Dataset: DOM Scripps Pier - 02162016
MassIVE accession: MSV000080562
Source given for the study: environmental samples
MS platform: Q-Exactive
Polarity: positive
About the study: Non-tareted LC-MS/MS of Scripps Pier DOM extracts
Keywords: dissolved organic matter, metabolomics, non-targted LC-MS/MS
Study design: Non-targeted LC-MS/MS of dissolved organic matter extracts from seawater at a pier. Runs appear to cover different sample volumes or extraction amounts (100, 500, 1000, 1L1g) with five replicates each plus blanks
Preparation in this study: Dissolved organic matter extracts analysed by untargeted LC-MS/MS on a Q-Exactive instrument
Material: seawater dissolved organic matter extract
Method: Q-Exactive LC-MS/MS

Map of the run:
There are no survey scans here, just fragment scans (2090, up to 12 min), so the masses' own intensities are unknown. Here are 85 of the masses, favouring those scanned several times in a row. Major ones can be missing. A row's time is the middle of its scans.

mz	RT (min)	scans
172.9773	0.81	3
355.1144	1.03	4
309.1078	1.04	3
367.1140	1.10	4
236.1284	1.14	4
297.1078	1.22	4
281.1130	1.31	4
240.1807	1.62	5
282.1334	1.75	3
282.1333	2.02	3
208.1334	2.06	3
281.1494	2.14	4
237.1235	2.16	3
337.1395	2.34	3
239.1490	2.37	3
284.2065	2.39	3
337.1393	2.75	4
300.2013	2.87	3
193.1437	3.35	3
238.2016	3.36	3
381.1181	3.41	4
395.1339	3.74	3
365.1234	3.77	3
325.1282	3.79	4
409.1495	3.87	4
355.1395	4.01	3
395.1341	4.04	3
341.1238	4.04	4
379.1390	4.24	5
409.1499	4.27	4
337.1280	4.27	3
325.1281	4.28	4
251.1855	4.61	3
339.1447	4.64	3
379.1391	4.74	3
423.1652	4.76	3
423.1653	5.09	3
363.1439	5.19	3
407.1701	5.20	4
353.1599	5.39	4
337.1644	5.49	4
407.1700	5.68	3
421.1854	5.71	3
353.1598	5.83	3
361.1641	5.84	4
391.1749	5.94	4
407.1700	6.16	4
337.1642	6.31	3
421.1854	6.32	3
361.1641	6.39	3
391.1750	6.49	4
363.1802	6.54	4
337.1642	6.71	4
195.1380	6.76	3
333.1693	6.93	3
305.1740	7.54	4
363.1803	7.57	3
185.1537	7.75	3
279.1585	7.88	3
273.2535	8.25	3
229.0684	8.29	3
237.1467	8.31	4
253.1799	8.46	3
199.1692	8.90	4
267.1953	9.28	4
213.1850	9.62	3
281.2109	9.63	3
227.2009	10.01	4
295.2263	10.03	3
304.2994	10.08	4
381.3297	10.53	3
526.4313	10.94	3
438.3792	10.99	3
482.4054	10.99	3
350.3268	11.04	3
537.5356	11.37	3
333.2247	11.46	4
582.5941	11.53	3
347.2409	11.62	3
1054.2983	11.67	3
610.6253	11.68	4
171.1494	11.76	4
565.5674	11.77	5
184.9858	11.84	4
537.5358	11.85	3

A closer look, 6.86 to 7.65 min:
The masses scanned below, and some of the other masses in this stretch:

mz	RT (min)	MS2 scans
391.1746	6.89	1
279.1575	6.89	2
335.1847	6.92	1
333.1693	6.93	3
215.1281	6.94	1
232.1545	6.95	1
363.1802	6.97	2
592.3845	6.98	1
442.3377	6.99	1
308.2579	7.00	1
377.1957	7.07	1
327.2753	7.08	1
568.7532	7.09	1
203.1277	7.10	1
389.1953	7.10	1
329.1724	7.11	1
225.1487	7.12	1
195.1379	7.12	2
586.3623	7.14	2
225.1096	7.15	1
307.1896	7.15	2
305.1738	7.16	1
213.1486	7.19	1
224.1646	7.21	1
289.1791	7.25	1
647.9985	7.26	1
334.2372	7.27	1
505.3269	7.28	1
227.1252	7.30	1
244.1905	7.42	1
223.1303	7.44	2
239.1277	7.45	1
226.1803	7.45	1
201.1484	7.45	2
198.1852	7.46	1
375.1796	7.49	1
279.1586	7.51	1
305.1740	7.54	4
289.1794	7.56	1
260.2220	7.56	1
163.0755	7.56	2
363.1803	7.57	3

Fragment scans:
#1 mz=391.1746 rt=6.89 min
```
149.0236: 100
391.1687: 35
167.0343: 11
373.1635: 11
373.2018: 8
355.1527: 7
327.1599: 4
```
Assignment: Likely formula C21H26O7 ([M+H]+, ion C21H27O7+).
Peak formulas, by exact mass:
373.1635 C21H25O6+ (loss of H2O)
327.1599 C20H23O4+ (loss of CH2O2 + H2O)
167.0343 C8H7O4+
149.0236 C8H5O3+

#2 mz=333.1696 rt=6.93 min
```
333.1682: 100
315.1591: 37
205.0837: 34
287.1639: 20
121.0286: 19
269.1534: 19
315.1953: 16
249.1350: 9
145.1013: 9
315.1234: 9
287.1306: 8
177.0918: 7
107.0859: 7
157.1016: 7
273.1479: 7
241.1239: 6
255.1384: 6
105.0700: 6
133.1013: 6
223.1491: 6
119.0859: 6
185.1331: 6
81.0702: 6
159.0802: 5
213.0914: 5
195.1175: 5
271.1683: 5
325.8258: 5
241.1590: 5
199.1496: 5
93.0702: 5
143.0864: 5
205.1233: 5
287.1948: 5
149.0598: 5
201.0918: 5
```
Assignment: Mass differences fit H2O to 315.1591, CH2O2 to 287.1639, C2H4O2 to 273.1479, CH2O2 + H2O to 269.1534. By mass alone: 157.1016 C12H13+, 145.1013 C11H13+, 143.0864 C11H11+, 133.1013 C10H13+, 119.0859 C9H11+, 107.0859 C8H11+, 105.0700 C8H9+, 93.0702 C7H9+, 81.0702 C6H9+. Formula: undetermined. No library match.

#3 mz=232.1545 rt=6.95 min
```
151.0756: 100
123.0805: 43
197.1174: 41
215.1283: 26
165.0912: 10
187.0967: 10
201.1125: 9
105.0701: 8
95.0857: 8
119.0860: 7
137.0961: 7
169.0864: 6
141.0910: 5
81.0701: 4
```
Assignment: The ion is C11H22NO4+.
Peak formulas, by exact mass:
215.1283 C11H19O4+ (loss of NH3)
201.1125 C10H17O4+ (loss of CH5N)
197.1174 C11H17O3+ (loss of H2O + NH3)
187.0967 C9H15O4+ (loss of C2H7N)
169.0864 C9H13O3+
165.0912 C10H13O2+
151.0756 C9H11O2+
141.0910 C8H13O2+ (loss of C3H9NO2)
137.0961 C9H13O+
123.0805 C8H11O+
119.0860 C9H11+
105.0701 C8H9+
95.0857 C7H11+ (loss of C4H11NO4)
81.0701 C6H9+ (loss of C5H13NO4)

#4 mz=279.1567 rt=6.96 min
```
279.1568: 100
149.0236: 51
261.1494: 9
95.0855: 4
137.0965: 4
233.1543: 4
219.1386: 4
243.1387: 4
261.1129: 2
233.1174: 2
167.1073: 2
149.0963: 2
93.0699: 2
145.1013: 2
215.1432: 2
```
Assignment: Tentative composition C14H24NaO4+.

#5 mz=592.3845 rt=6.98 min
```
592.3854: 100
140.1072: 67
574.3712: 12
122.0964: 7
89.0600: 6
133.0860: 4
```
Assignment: The ion is C33H54NO8+.
Peak formulas, by exact mass:
592.3854 C33H54NO8+ (precursor)
140.1072 C8H14NO+
122.0964 C8H12N+

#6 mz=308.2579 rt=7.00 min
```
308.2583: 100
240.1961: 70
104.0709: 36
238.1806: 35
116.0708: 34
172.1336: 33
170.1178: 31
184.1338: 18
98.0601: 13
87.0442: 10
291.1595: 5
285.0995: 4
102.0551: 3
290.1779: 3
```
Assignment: The ion is C19H34NO2+.
Peak formulas, by exact mass:
308.2583 C19H34NO2+ (precursor)
240.1961 C14H26NO2+ (loss of C5H8)
238.1806 C14H24NO2+ (loss of C5H10)
184.1338 C10H18NO2+ (loss of C9H16)
172.1336 C9H18NO2+ (loss of C10H16)
170.1178 C9H16NO2+ (loss of C10H18)
116.0708 C5H10NO2+ (loss of C14H24)
104.0709 C4H10NO2+
102.0551 C4H8NO2+
98.0601 C5H8NO+
87.0442 C4H7O2+

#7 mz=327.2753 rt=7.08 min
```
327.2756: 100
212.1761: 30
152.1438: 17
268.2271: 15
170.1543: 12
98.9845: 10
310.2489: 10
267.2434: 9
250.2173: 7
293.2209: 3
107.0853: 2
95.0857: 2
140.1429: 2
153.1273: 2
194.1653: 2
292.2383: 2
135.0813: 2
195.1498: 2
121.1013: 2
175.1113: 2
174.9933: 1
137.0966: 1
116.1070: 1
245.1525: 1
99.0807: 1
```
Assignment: Likely formula C17H34N4O2 ([M+H]+, ion C17H35N4O2+).
Peak formulas, by exact mass:
327.2756 C17H35N4O2+ (precursor)
310.2489 C17H32N3O2+ (loss of NH3)
292.2383 C17H30N3O+ (loss of H2O + NH3)
268.2271 C16H30NO2+ (loss of CH5N3)
267.2434 C16H31N2O+ (loss of CH4N2O)
250.2173 C16H28NO+ (loss of CH7N3O)
212.1761 C11H22N3O+ (loss of C6H13NO)
195.1498 C11H19N2O+ (loss of C6H16N2O)
194.1653 C11H20N3+ (loss of C6H15NO2)
175.1113 C12H15O+
170.1543 C10H20NO+ (loss of C7H15N3O)
153.1273 C10H17O+ (loss of C7H18N4O)
152.1438 C10H18N+ (loss of C7H17N3O2)
140.1429 C9H18N+ (loss of C8H17N3O2)
137.0966 C9H13O+ (loss of C8H22N4O)
135.0813 C9H11O+
121.1013 C9H13+
116.1070 C6H14NO+
107.0853 C8H11+
99.0807 C6H11O+
95.0857 C7H11+

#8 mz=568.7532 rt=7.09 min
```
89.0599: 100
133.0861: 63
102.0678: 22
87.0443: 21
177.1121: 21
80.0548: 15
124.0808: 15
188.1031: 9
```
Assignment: By mass alone: 133.0861 C6H13O3+, 89.0599 C4H9O2+, 87.0443 C4H7O2+. Formula: undetermined. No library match.

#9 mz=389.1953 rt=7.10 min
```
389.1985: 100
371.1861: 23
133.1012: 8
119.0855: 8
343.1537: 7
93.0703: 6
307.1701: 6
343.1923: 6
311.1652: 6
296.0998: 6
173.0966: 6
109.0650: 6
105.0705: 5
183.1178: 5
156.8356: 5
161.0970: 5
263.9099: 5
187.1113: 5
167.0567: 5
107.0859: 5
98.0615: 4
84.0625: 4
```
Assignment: Tentative composition C22H29O6+.
Peak formulas, by exact mass:
389.1985 C22H29O6+ (precursor)
371.1861 C22H27O5+ (loss of H2O)
343.1923 C21H27O4+ (loss of CH2O2)
343.1537 C20H23O5+ (loss of C2H6O)
311.1652 C20H23O3+ (loss of C2H6O3)
307.1701 C21H23O2+
187.1113 C13H15O+
183.1178 C14H15+
173.0966 C12H13O+
161.0970 C11H13O+
133.1012 C10H13+
119.0855 C9H11+
109.0650 C7H9O+
107.0859 C8H11+
105.0705 C8H9+
93.0703 C7H9+

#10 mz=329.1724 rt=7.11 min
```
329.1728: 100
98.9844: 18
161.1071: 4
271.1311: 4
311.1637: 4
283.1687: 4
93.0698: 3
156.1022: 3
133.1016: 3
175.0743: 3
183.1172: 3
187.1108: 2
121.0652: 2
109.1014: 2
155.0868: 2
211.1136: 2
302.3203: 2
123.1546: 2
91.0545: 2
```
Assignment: The ion is C18H26NaO4+. This ion alone may not settle the call.
Peak formulas, by exact mass:
329.1728 C18H26NaO4+ (precursor)
311.1637 C18H24NaO3+ (loss of H2O)
283.1687 C17H24NaO2+ (loss of CH2O2)
271.1311 C15H20NaO3+ (loss of C3H6O)
183.1172 C14H15+
175.0743 C9H12NaO2+ (loss of C9H14O2)
155.0868 C12H11+
133.1016 C10H13+ (loss of C8H13NaO4)
121.0652 C8H9O+
109.1014 C8H13+
93.0698 C7H9+
91.0545 C7H7+

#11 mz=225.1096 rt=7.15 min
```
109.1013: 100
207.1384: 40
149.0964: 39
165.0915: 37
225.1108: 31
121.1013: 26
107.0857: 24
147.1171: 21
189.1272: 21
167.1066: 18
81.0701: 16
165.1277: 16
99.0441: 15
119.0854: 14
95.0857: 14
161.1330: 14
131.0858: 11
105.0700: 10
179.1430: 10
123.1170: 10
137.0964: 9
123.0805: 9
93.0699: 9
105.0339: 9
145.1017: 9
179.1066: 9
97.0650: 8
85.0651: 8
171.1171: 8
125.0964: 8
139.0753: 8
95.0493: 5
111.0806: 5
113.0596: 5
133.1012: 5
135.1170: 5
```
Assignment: Tentative composition C10H18NaO4+.
Peak formulas, by exact mass:
225.1108 C10H18NaO4+ (precursor)
167.1066 C10H15O2+
165.0915 C10H13O2+
149.0964 C10H13O+
139.0753 C8H11O2+
137.0964 C9H13O+
133.1012 C10H13+
131.0858 C10H11+
125.0964 C8H13O+ (loss of C2H5NaO3)
123.1170 C9H15+ (loss of CH3NaO4)
123.0805 C8H11O+
121.1013 C9H13+
119.0854 C9H11+
113.0596 C6H9O2+ (loss of C4H9NaO2)
111.0806 C7H11O+ (loss of C3H7NaO3)
109.1013 C8H13+ (loss of C2H5NaO4)
107.0857 C8H11+
105.0700 C8H9+
105.0339 C7H5O+
99.0441 C5H7O2+ (loss of C5H11NaO2)
97.0650 C6H9O+ (loss of C4H9NaO3)
95.0857 C7H11+ (loss of C3H7NaO4)
95.0493 C6H7O+
93.0699 C7H9+
85.0651 C5H9O+ (loss of C5H9NaO3)
81.0701 C6H9+ (loss of C4H9NaO4)

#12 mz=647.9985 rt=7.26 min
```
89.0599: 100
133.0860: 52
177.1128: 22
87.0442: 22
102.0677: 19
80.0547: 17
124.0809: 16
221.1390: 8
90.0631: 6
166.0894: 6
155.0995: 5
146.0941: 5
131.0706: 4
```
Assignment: By mass alone: 133.0860 C6H13O3+, 89.0599 C4H9O2+, 87.0442 C4H7O2+. Formula: undetermined. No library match.

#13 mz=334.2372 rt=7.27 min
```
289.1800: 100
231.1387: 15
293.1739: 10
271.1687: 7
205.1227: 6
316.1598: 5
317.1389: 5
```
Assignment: The ion is C20H32NO3+.
Peak formulas, by exact mass:
289.1800 C18H25O3+ (loss of C2H7N)
271.1687 C18H23O2+
231.1387 C15H19O2+ (loss of C5H13NO)
205.1227 C13H17O2+ (loss of C7H15NO)

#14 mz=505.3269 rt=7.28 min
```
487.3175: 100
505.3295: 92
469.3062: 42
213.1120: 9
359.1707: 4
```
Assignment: The ion is C28H45N2O6+.
Peak formulas, by exact mass:
505.3295 C28H45N2O6+ (precursor)
487.3175 C28H43N2O5+ (loss of H2O)
469.3062 C28H41N2O4+ (loss of 2 H2O)
213.1120 C11H17O4+

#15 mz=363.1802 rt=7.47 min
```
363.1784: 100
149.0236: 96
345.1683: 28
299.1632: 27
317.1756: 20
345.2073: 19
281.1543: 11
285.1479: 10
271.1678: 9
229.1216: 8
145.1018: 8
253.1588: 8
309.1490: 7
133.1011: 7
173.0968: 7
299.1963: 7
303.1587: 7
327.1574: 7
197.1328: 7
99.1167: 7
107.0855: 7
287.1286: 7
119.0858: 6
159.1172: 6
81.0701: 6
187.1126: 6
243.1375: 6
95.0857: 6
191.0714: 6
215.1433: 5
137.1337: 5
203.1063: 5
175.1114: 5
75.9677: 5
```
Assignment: Mass differences fit CH2O2 to 317.1756, CH2O2 + H2O to 299.1632. By mass alone: 159.1172 C12H15+, 145.1018 C11H13+, 133.1011 C10H13+, 119.0858 C9H11+, 107.0855 C8H11+, 99.1167 C7H15+, 95.0857 C7H11+, 81.0701 C6H9+. Formula: undetermined. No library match.

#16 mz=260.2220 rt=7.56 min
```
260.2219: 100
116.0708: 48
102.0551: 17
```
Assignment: Likely formula C14H29NO3 ([M+H]+, ion C14H30NO3+).
Peak formulas, by exact mass:
260.2219 C14H30NO3+ (precursor)
116.0708 C5H10NO2+ (loss of C9H20O)
102.0551 C4H8NO2+ (loss of C10H22O)

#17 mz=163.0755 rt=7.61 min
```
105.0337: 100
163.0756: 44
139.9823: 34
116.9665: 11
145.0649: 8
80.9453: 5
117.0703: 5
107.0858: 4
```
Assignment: The ion is C10H11O2+.
Peak formulas, by exact mass:
163.0756 C10H11O2+ (precursor)
145.0649 C10H9O+ (loss of H2O)
117.0703 C9H9+ (loss of CH2O2)
107.0858 C8H11+ (loss of C2O2)
105.0337 C7H5O+ (loss of C3H6O)
Chance of each structure for C10H10O2 [M+H]+:
Allyl benzoate, C=CCOC(=O)c1ccccc1 0.48
Benzoylacetone, CC(=O)CC(=O)c1ccccc1 0.17
other 0.35

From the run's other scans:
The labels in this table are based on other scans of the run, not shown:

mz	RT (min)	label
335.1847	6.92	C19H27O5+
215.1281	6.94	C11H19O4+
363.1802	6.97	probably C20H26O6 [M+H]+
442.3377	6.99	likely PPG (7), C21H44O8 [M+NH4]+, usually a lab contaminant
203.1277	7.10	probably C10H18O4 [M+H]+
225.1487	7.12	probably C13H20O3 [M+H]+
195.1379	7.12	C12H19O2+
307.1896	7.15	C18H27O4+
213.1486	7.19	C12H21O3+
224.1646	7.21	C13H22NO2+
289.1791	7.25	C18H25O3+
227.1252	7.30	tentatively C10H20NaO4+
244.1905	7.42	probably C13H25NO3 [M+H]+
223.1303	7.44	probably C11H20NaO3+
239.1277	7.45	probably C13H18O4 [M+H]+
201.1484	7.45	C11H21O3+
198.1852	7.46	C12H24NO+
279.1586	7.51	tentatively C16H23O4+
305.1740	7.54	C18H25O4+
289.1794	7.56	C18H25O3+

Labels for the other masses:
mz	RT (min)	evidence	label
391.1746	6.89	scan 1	probably C21H26O7 [M+H]+
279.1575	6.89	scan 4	tentatively C14H24NaO4+
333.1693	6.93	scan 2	unknown
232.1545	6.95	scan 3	C11H22NO4+
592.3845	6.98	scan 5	C33H54NO8+
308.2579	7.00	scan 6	C19H34NO2+
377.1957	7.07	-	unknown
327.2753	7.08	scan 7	probably C17H34N4O2 [M+H]+
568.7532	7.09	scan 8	unknown
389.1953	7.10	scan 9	tentatively C22H29O6+
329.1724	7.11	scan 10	probably C18H26NaO4+
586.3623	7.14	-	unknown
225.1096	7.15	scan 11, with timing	probably [M+Na]+ of the molecule that gives 203.1277 (C10H18O4)
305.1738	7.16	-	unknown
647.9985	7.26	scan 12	unknown
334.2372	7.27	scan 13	C20H32NO3+
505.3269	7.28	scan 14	C28H45N2O6+
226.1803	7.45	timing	probably [M+H-H2O]+ of the molecule that gives 244.1905 (C13H25NO3)
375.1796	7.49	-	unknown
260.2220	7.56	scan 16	probably C14H29NO3 [M+H]+
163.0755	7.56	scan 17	C10H11O2+
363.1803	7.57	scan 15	unknown

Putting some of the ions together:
- At 7.10 min, 2 masses probably come from one molecule, C10H18O4: 203.1277 [M+H]+ and 225.1096 [M+Na]+.
- At 7.42 min, 2 masses probably come from one molecule, C13H25NO3: 244.1905 [M+H]+ and 226.1803 [M+H-H2O]+.